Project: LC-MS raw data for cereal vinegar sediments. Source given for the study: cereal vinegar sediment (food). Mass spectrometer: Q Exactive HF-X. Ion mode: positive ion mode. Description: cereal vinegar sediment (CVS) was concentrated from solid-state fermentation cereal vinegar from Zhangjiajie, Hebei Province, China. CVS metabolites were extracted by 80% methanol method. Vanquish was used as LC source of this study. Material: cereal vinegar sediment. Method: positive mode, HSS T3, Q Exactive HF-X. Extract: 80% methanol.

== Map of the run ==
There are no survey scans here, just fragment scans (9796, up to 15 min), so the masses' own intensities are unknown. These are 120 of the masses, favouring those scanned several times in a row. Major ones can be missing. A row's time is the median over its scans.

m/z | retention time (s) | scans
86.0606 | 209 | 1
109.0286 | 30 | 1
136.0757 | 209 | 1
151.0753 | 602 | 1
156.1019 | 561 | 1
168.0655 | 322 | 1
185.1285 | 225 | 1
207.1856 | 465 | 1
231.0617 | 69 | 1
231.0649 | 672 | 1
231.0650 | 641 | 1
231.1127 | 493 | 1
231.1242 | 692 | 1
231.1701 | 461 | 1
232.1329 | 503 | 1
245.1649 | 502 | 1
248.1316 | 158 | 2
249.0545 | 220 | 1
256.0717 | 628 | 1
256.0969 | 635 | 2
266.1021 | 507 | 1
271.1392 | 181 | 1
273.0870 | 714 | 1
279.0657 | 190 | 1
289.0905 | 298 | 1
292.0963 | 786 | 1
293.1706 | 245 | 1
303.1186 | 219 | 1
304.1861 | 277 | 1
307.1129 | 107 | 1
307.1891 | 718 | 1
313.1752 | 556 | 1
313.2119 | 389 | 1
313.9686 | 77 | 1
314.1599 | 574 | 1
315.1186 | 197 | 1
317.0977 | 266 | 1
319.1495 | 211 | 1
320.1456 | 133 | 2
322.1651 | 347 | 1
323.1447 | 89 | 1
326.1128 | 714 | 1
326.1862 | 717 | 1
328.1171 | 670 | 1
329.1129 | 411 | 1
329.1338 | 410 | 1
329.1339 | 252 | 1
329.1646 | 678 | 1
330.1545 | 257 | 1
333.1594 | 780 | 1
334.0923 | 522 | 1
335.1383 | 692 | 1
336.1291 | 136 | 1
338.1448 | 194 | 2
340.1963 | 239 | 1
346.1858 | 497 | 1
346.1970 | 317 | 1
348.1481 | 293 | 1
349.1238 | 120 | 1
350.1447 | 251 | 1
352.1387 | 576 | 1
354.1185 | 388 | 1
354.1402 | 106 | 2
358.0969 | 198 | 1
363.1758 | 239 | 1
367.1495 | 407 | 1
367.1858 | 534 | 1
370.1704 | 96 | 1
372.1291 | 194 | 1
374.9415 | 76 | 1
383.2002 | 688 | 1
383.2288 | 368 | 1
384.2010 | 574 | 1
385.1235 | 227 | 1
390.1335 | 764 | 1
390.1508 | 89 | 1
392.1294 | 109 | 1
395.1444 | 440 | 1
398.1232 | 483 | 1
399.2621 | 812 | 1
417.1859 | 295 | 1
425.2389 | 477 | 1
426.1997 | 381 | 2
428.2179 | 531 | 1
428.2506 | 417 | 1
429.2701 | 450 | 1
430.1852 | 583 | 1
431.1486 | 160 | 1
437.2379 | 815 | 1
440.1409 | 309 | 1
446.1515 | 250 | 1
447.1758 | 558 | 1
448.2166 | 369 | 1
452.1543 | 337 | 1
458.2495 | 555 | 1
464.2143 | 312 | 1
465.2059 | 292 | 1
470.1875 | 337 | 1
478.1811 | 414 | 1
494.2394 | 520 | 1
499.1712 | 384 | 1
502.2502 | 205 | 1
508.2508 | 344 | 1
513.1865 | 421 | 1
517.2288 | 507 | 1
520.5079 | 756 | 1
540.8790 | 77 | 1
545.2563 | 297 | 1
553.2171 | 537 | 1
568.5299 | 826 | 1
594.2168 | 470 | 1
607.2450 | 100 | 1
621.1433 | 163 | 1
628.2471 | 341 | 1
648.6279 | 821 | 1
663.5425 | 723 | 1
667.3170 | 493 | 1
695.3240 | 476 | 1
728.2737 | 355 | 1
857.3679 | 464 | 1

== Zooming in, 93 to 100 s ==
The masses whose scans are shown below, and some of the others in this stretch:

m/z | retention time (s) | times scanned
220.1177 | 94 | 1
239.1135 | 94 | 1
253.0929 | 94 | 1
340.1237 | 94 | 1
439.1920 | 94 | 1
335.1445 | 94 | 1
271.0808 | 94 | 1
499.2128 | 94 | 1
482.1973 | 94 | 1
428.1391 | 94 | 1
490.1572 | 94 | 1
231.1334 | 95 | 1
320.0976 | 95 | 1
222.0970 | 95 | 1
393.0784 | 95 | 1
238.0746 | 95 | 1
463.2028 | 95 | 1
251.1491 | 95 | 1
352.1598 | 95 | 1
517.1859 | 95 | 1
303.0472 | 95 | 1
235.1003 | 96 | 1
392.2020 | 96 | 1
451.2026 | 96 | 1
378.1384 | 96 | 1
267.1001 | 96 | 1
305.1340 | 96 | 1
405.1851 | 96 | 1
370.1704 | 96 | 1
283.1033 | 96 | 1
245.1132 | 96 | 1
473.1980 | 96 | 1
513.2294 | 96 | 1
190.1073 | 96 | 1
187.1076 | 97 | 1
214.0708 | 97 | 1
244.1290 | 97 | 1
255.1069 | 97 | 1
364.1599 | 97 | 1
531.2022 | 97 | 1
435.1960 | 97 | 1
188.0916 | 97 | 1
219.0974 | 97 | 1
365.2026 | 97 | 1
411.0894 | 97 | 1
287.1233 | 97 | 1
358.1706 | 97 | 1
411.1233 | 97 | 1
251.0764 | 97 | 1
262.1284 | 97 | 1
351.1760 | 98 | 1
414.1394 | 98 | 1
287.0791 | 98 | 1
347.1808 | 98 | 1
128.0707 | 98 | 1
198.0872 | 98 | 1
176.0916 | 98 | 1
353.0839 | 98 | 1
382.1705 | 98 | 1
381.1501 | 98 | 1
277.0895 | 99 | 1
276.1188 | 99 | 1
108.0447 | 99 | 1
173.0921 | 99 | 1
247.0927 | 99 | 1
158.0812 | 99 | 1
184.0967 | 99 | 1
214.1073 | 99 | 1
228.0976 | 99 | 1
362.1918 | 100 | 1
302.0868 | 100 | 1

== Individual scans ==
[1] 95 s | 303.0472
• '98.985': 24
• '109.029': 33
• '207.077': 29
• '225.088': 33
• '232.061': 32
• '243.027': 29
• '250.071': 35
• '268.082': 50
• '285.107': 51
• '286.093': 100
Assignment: Precursor loses C2H4O2 to 243.027. Fragments with one fitting formula: 109.029 C6H5O2+.

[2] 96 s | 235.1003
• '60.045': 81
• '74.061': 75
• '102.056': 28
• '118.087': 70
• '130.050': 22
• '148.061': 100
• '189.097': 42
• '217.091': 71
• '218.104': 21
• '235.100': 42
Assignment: Composition C9H16NO6+; not identified further. The selected precursor is its M+1 isotope peak.

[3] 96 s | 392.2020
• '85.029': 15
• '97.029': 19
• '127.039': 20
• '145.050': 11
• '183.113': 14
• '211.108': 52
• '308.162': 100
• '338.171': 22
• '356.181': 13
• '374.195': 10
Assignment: Ion formula probably C16H30N3O8+.
Fragment ions: 374.195 C16H28N3O7+ loss of H2O; 338.171 C16H24N3O5+ loss of 3 H2O; 308.162 C15H22N3O4+; 211.108 C10H15N2O3+; 183.113 C9H15N2O2+; 145.050 C6H9O4+; 127.039 C6H7O3+; 97.029 C5H5O2+; 85.029 C4H5O2+

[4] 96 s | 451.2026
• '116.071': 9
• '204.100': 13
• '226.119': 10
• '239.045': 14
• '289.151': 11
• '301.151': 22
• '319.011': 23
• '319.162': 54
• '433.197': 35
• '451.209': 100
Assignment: Precursor loses C5H8O4 to 319.162, C6H10O5 to 289.151. Fragments with one fitting formula: 116.071 C5H10NO2+.

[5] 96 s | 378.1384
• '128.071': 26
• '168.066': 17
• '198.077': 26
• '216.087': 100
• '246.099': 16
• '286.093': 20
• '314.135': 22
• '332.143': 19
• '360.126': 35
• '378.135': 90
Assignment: Precursor loses C5H8O4 to 246.099, C6H10O5 to 216.087, C6H12O6 to 198.077. Fragments with one fitting formula: 168.066 C8H10NO3+, 128.071 C6H10NO2+.

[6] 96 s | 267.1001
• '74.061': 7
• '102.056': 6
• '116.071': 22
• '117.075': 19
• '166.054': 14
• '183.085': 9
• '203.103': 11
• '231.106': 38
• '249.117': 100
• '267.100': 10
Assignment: Fragments with one fitting formula: 116.071 C5H10NO2+, 102.056 C4H8NO2+, 74.061 C3H8NO+.

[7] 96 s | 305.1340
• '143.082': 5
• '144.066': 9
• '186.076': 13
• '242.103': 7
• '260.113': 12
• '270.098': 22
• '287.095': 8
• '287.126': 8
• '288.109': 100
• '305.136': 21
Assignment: Composition C12H21N2O7+; not identified further.
Fragment ions: 305.136 C12H21N2O7+ precursor; 288.109 C12H18NO7+ loss of NH3; 287.126 C12H19N2O6+ loss of H2O; 270.098 C12H16NO6+ loss of H2O + NH3; 260.113 C11H18NO6+ loss of CH3NO; 242.103 C11H16NO5+ loss of CH5NO2; 186.076 C8H12NO4+; 144.066 C6H10NO3+; 143.082 C6H11N2O2+

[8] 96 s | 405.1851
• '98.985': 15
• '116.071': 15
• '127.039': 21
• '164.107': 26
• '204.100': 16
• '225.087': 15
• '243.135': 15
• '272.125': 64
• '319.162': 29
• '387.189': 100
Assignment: Fragments with one fitting formula: 127.039 C6H7O3+, 116.071 C5H10NO2+.

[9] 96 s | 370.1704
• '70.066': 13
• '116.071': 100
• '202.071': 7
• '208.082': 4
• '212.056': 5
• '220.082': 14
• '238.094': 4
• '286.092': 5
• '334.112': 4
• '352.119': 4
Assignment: Composition C14H28NO10+; not identified further.
Fragment ions: 220.082 C8H14NO6+; 208.082 C7H14NO6+; 202.071 C8H12NO5+; 116.071 C5H10NO2+; 70.066 C4H8N+

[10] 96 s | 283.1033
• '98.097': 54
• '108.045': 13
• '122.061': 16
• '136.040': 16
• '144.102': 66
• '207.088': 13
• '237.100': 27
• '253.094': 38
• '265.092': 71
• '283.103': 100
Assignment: Precursor loses CH2O to 253.094, CH2O2 to 237.100. Fragments with one fitting formula: 144.102 C7H14NO2+, 122.061 C7H8NO+, 108.045 C6H6NO+, 98.097 C6H12N+.

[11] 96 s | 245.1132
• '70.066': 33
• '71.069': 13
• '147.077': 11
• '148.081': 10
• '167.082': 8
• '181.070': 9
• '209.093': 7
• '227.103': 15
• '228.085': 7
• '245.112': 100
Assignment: Precursor loses H2O to 227.103, 2 H2O to 209.093. Fragments with one fitting formula: 167.082 C8H11N2O2+, 147.077 C5H11N2O3+, 70.066 C4H8N+.

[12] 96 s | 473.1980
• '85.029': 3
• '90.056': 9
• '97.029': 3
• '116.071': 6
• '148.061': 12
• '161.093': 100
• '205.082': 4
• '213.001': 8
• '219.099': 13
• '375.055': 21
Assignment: Ion formula probably C17H33N2O13+. Another ion of the same compound would help confirm this.
Fragment ions: 219.099 C8H15N2O5+; 161.093 C6H13N2O3+; 148.061 C5H10NO4+; 116.071 C5H10NO2+; 90.056 C3H8NO2+

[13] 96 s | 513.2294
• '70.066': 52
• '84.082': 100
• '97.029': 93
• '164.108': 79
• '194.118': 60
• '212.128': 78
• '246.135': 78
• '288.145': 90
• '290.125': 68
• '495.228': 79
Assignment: Fragments with one fitting formula: 164.108 C10H14NO+, 97.029 C5H5O2+, 84.082 C5H10N+, 70.066 C4H8N+.

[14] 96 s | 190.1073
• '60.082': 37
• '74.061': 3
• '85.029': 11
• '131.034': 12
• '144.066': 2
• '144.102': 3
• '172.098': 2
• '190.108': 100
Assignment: Composition C8H16NO4+; not identified further.
Fragment ions: 190.108 C8H16NO4+ precursor; 172.098 C8H14NO3+ loss of H2O; 144.102 C7H14NO2+ loss of CH2O2; 144.066 C6H10NO3+ loss of C2H6O; 131.034 C5H7O4+ loss of C3H9N; 85.029 C4H5O2+; 74.061 C3H8NO+; 60.082 C3H10N+

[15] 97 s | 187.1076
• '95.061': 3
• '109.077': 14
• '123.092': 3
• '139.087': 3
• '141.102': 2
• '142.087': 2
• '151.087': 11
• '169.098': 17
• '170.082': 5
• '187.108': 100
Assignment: Likely formula C8H14N2O3 ([M+H]+, ion C8H15N2O3+). Class: Azoles.
Fragment ions: 187.108 C8H15N2O3+ precursor; 170.082 C8H12NO3+ loss of NH3; 169.098 C8H13N2O2+ loss of H2O; 151.087 C8H11N2O+ loss of 2 H2O; 142.087 C7H12NO2+ loss of CH3NO; 141.102 C7H13N2O+ loss of CH2O2; 139.087 C7H11N2O+ loss of CH4O2; 123.092 C7H11N2+ loss of CH2O2 + H2O; 109.077 C6H9N2+ loss of C2H6O3; 95.061 C5H7N2+ loss of C3H8O3

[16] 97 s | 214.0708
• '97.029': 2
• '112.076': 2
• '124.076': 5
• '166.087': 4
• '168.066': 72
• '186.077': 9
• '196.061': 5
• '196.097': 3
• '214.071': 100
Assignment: Composition C9H12NO5+; not identified further.
Fragment ions: 214.071 C9H12NO5+ precursor; 196.061 C9H10NO4+ loss of H2O; 186.077 C8H12NO4+ loss of CO; 168.066 C8H10NO3+ loss of CH2O2; 124.076 C7H10NO+ loss of C2H2O4

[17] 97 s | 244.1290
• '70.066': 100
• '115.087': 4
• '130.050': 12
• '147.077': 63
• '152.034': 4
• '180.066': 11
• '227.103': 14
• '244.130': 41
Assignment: [M+H]+ of C10H17N3O4; probably Pro-Gln, NC(=O)CCC(NC(=O)C1CCCN1)C(=O)O or a near isomer. Class: Carboxylic acids and derivatives.
Fragment ions: 244.130 C10H18N3O4+ precursor; 227.103 C10H15N2O4+ loss of NH3; 180.066 C9H10NO3+; 147.077 C5H11N2O3+ loss of C5H7NO; 130.050 C5H8NO3+; 115.087 C5H11N2O+; 70.066 C4H8N+

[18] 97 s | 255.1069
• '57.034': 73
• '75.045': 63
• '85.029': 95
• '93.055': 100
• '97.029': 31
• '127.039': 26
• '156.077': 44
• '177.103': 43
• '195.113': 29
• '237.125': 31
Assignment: Precursor loses C6H10O5 to 93.055, C6H12O6 to 75.045. Fragments with one fitting formula: 156.077 C6H10N3O2+, 127.039 C6H7O3+, 97.029 C5H5O2+, 93.055 C3H9O3+, 85.029 C4H5O2+, 75.045 C3H7O2+, 57.034 C3H5O+.

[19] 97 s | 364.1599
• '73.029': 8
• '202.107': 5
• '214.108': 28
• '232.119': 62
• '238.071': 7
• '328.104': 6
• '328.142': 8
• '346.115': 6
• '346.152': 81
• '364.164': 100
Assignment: Composition C15H26NO9+; not identified further.
Fragment ions: 364.164 C15H26NO9+ precursor; 346.152 C15H24NO8+ loss of H2O; 328.142 C15H22NO7+ loss of 2 H2O; 232.119 C10H18NO5+; 214.108 C10H16NO4+; 73.029 C3H5O2+

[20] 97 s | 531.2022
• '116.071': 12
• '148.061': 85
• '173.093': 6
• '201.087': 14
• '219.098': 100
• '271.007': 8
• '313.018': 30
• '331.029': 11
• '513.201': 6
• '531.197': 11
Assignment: Ion formula probably C19H35N2O15+.
Fragment ions: 219.098 C8H15N2O5+; 201.087 C8H13N2O4+; 173.093 C7H13N2O3+; 148.061 C5H10NO4+; 116.071 C5H10NO2+

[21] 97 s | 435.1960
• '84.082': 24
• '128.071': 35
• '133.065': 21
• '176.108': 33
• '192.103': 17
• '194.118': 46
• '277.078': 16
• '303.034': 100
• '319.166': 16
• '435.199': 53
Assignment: Fragments with one fitting formula: 128.071 C6H10NO2+, 84.082 C5H10N+.

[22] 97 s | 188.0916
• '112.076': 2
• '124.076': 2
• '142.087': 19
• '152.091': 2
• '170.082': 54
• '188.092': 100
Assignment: Composition C8H14NO4+; not identified further.
Fragment ions: 188.092 C8H14NO4+ precursor; 170.082 C8H12NO3+ loss of H2O; 142.087 C7H12NO2+ loss of CH2O2; 112.076 C6H10NO+ loss of C2H4O3

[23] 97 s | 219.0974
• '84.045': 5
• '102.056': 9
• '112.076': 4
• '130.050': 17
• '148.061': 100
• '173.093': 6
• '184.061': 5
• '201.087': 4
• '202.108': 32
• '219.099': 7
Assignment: Likely formula C8H14N2O5 ([M+H]+, ion C8H15N2O5+).
Fragment ions: 219.099 C8H15N2O5+ precursor; 201.087 C8H13N2O4+ loss of H2O; 184.061 C8H10NO4+ loss of H2O + NH3; 173.093 C7H13N2O3+ loss of CH2O2; 148.061 C5H10NO4+ loss of C3H5NO; 130.050 C5H8NO3+ loss of C3H7NO2; 112.076 C6H10NO+; 102.056 C4H8NO2+; 84.045 C4H6NO+
Candidates for C8H14N2O5 [M+H]+, with the chance of each: Alanine glutamate, CC(N)C(=O)NC(CCC(=O)O)C(=O)O (11%); other (89%)

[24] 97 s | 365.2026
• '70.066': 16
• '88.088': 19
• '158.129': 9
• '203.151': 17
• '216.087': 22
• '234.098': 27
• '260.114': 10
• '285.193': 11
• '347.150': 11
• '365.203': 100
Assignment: Precursor loses C6H10O5 to 203.151. Tentative formulas, best first: C14H29N4O7+, score 0.79. The first would be C14H28N4O7 as [M+H]+. If C14H29N4O7+: fragment formulas: 285.193 C13H25N4O3+, 260.114 C11H18NO6+, 234.098 C9H16NO6+, 216.087 C9H14NO5+, 203.151 C8H19N4O2+, 158.129 C7H16N3O+, 88.088 C3H10N3+, 70.066 C4H8N+.

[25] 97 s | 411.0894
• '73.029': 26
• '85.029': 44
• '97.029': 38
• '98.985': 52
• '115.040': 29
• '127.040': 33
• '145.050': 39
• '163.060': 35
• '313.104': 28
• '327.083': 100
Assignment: Fragments with one fitting formula: 127.040 C6H7O3+, 115.040 C5H7O3+, 97.029 C5H5O2+, 85.029 C4H5O2+, 73.029 C3H5O2+.

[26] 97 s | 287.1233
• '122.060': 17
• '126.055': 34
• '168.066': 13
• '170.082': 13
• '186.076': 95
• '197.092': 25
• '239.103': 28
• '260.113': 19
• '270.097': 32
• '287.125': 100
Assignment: Composition C12H19N2O6+; not identified further. Class: Carboxylic acids and derivatives.
Fragment ions: 287.125 C12H19N2O6+ precursor; 270.097 C12H16NO6+ loss of NH3; 260.113 C11H18NO6+ loss of HCN; 239.103 C11H15N2O4+ loss of CH4O2; 197.092 C9H13N2O3+ loss of C3H6O3; 186.076 C8H12NO4+; 170.082 C8H12NO3+; 168.066 C8H10NO3+; 126.055 C6H8NO2+; 122.060 C7H8NO+

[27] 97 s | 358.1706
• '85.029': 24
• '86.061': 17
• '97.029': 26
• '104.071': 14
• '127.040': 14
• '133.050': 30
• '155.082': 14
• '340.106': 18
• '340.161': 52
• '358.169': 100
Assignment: Precursor loses H2O to 340.161. Fragments with one fitting formula: 155.082 C7H11N2O2+, 133.050 C5H9O4+, 127.040 C6H7O3+, 104.071 C4H10NO2+, 97.029 C5H5O2+, 86.061 C4H8NO+, 85.029 C4H5O2+.

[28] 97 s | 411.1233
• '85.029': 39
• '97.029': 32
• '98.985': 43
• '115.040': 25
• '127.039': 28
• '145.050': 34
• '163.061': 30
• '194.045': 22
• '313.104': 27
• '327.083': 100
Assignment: Fragments with one fitting formula: 127.039 C6H7O3+, 115.040 C5H7O3+, 97.029 C5H5O2+, 85.029 C4H5O2+.

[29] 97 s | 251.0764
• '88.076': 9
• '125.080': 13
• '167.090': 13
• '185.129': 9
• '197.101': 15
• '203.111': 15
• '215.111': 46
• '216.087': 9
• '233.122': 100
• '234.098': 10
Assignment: Fragments with one fitting formula: 88.076 C4H10NO+.

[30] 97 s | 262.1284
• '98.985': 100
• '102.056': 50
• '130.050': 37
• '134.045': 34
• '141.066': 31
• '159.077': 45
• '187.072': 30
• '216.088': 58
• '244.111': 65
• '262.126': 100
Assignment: Precursor loses C2H6O to 216.088. Fragments with one fitting formula: 141.066 C6H9N2O2+, 130.050 C5H8NO3+, 102.056 C4H8NO2+.

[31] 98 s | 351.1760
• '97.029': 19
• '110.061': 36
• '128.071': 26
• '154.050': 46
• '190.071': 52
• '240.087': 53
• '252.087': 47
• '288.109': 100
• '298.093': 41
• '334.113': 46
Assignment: Likely formula C14H26N2O8 ([M+H]+, ion C14H27N2O8+).
Fragment ions: 288.109 C12H18NO7+; 252.087 C12H14NO5+; 240.087 C11H14NO5+; 190.071 C7H12NO5+; 154.050 C7H8NO3+; 128.071 C6H10NO2+; 110.061 C6H8NO+; 97.029 C5H5O2+

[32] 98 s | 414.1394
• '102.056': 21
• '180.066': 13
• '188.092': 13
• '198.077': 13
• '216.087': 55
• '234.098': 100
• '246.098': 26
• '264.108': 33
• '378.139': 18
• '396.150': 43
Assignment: Fragments with one fitting formula: 102.056 C4H8NO2+.

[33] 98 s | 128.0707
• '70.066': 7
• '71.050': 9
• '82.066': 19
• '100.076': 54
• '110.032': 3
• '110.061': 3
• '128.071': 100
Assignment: Composition C6H10NO2+; not identified further.
Fragment ions: 128.071 C6H10NO2+ precursor; 110.061 C6H8NO+ loss of H2O; 100.076 C5H10NO+ loss of CO; 82.066 C5H8N+ loss of CH2O2; 71.050 C4H7O+ loss of C2H3NO; 70.066 C4H8N+ loss of C2H2O2

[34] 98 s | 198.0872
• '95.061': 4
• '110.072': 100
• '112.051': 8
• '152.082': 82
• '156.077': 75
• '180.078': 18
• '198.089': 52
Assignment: Neutral formula C8H11N3O3 ([M+H]+); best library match N-Acetylhistidine, SMILES CC(=O)NC(Cc1cnc[nH]1)C(=O)O. (Organic acids and derivatives > Carboxylic acids and derivatives).
Fragment ions: 198.089 C8H12N3O3+ precursor; 180.078 C8H10N3O2+ loss of H2O; 156.077 C6H10N3O2+ loss of C2H2O; 152.082 C7H10N3O+ loss of CH2O2; 110.072 C5H8N3+ histidine immonium; 95.061 C5H7N2+

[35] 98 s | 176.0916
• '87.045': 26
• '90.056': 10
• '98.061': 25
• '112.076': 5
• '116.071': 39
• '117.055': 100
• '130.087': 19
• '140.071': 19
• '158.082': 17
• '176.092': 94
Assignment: Composition C7H14NO4+; not identified further. Class: Carboxylic acids and derivatives.
Fragment ions: 176.092 C7H14NO4+ precursor; 158.082 C7H12NO3+ loss of H2O; 140.071 C7H10NO2+ loss of 2 H2O; 130.087 C6H12NO2+ loss of CH2O2; 117.055 C5H9O3+ loss of C2H5NO; 116.071 C5H10NO2+ loss of C2H4O2; 112.076 C6H10NO+ loss of CH2O2 + H2O; 98.061 C5H8NO+ loss of C2H6O3; 90.056 C3H8NO2+ loss of C4H6O2; 87.045 C4H7O2+ loss of C3H7NO2

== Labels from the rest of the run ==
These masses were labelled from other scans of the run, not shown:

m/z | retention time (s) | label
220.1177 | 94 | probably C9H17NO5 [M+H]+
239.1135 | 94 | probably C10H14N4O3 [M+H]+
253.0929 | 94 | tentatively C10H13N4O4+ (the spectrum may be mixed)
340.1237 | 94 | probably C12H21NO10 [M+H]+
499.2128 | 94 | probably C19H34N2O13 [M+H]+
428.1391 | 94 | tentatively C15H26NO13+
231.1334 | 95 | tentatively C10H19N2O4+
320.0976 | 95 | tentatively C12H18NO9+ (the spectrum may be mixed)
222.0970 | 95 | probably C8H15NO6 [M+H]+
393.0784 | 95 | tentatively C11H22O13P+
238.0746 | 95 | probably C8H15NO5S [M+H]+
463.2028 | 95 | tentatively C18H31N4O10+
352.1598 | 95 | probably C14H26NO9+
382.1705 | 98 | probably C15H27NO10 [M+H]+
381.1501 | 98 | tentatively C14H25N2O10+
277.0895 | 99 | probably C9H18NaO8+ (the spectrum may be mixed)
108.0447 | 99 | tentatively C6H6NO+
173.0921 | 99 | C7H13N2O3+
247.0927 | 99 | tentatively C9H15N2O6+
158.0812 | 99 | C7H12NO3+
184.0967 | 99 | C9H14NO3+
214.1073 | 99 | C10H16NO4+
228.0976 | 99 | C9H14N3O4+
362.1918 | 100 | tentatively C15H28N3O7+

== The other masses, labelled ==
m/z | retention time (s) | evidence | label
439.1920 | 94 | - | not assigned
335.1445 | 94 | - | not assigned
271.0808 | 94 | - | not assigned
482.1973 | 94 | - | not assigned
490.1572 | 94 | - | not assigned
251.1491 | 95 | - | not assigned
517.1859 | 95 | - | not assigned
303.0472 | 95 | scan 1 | not assigned
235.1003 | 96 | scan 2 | perhaps an isotope peak of C9H16NO6+
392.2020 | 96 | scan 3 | tentatively C16H30N3O8+
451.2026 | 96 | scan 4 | not assigned
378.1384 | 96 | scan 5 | not assigned
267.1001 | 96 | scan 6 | not assigned
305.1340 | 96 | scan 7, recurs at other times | C12H21N2O7+ (perhaps background, or a peak's tail)
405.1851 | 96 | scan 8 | not assigned
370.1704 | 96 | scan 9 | C14H28NO10+
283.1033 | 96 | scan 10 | not assigned
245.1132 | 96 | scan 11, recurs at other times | not assigned (perhaps background, or a peak's tail)
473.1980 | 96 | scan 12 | tentatively C17H33N2O13+
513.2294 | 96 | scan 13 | not assigned
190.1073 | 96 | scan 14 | C8H16NO4+
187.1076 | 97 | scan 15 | probably C8H14N2O3 [M+H]+
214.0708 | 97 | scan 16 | C9H12NO5+
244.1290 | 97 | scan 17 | likely Pro-Gln or an isomer, C10H17N3O4 [M+H]+
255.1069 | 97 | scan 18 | not assigned
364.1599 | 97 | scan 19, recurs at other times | C15H26NO9+ (perhaps background, or a peak's tail)
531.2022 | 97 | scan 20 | tentatively C19H35N2O15+
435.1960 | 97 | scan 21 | not assigned
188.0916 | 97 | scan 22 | C8H14NO4+
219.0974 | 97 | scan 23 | probably C8H14N2O5 [M+H]+
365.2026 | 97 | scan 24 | not assigned
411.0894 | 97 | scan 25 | not assigned
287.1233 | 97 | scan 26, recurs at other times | C12H19N2O6+ (perhaps background, or a peak's tail)
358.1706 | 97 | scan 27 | not assigned
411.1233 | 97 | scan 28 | not assigned
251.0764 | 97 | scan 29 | not assigned
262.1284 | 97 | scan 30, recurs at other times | not assigned (perhaps background, or a peak's tail)
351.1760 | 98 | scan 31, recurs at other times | probably C14H26N2O8 [M+H]+ (perhaps background, or a peak's tail)
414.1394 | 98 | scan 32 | not assigned
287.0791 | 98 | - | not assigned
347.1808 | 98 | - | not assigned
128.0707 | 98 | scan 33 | C6H10NO2+
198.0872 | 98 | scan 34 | putatively N-Acetylhistidine, C8H11N3O3 [M+H]+
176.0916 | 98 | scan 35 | C7H14NO4+
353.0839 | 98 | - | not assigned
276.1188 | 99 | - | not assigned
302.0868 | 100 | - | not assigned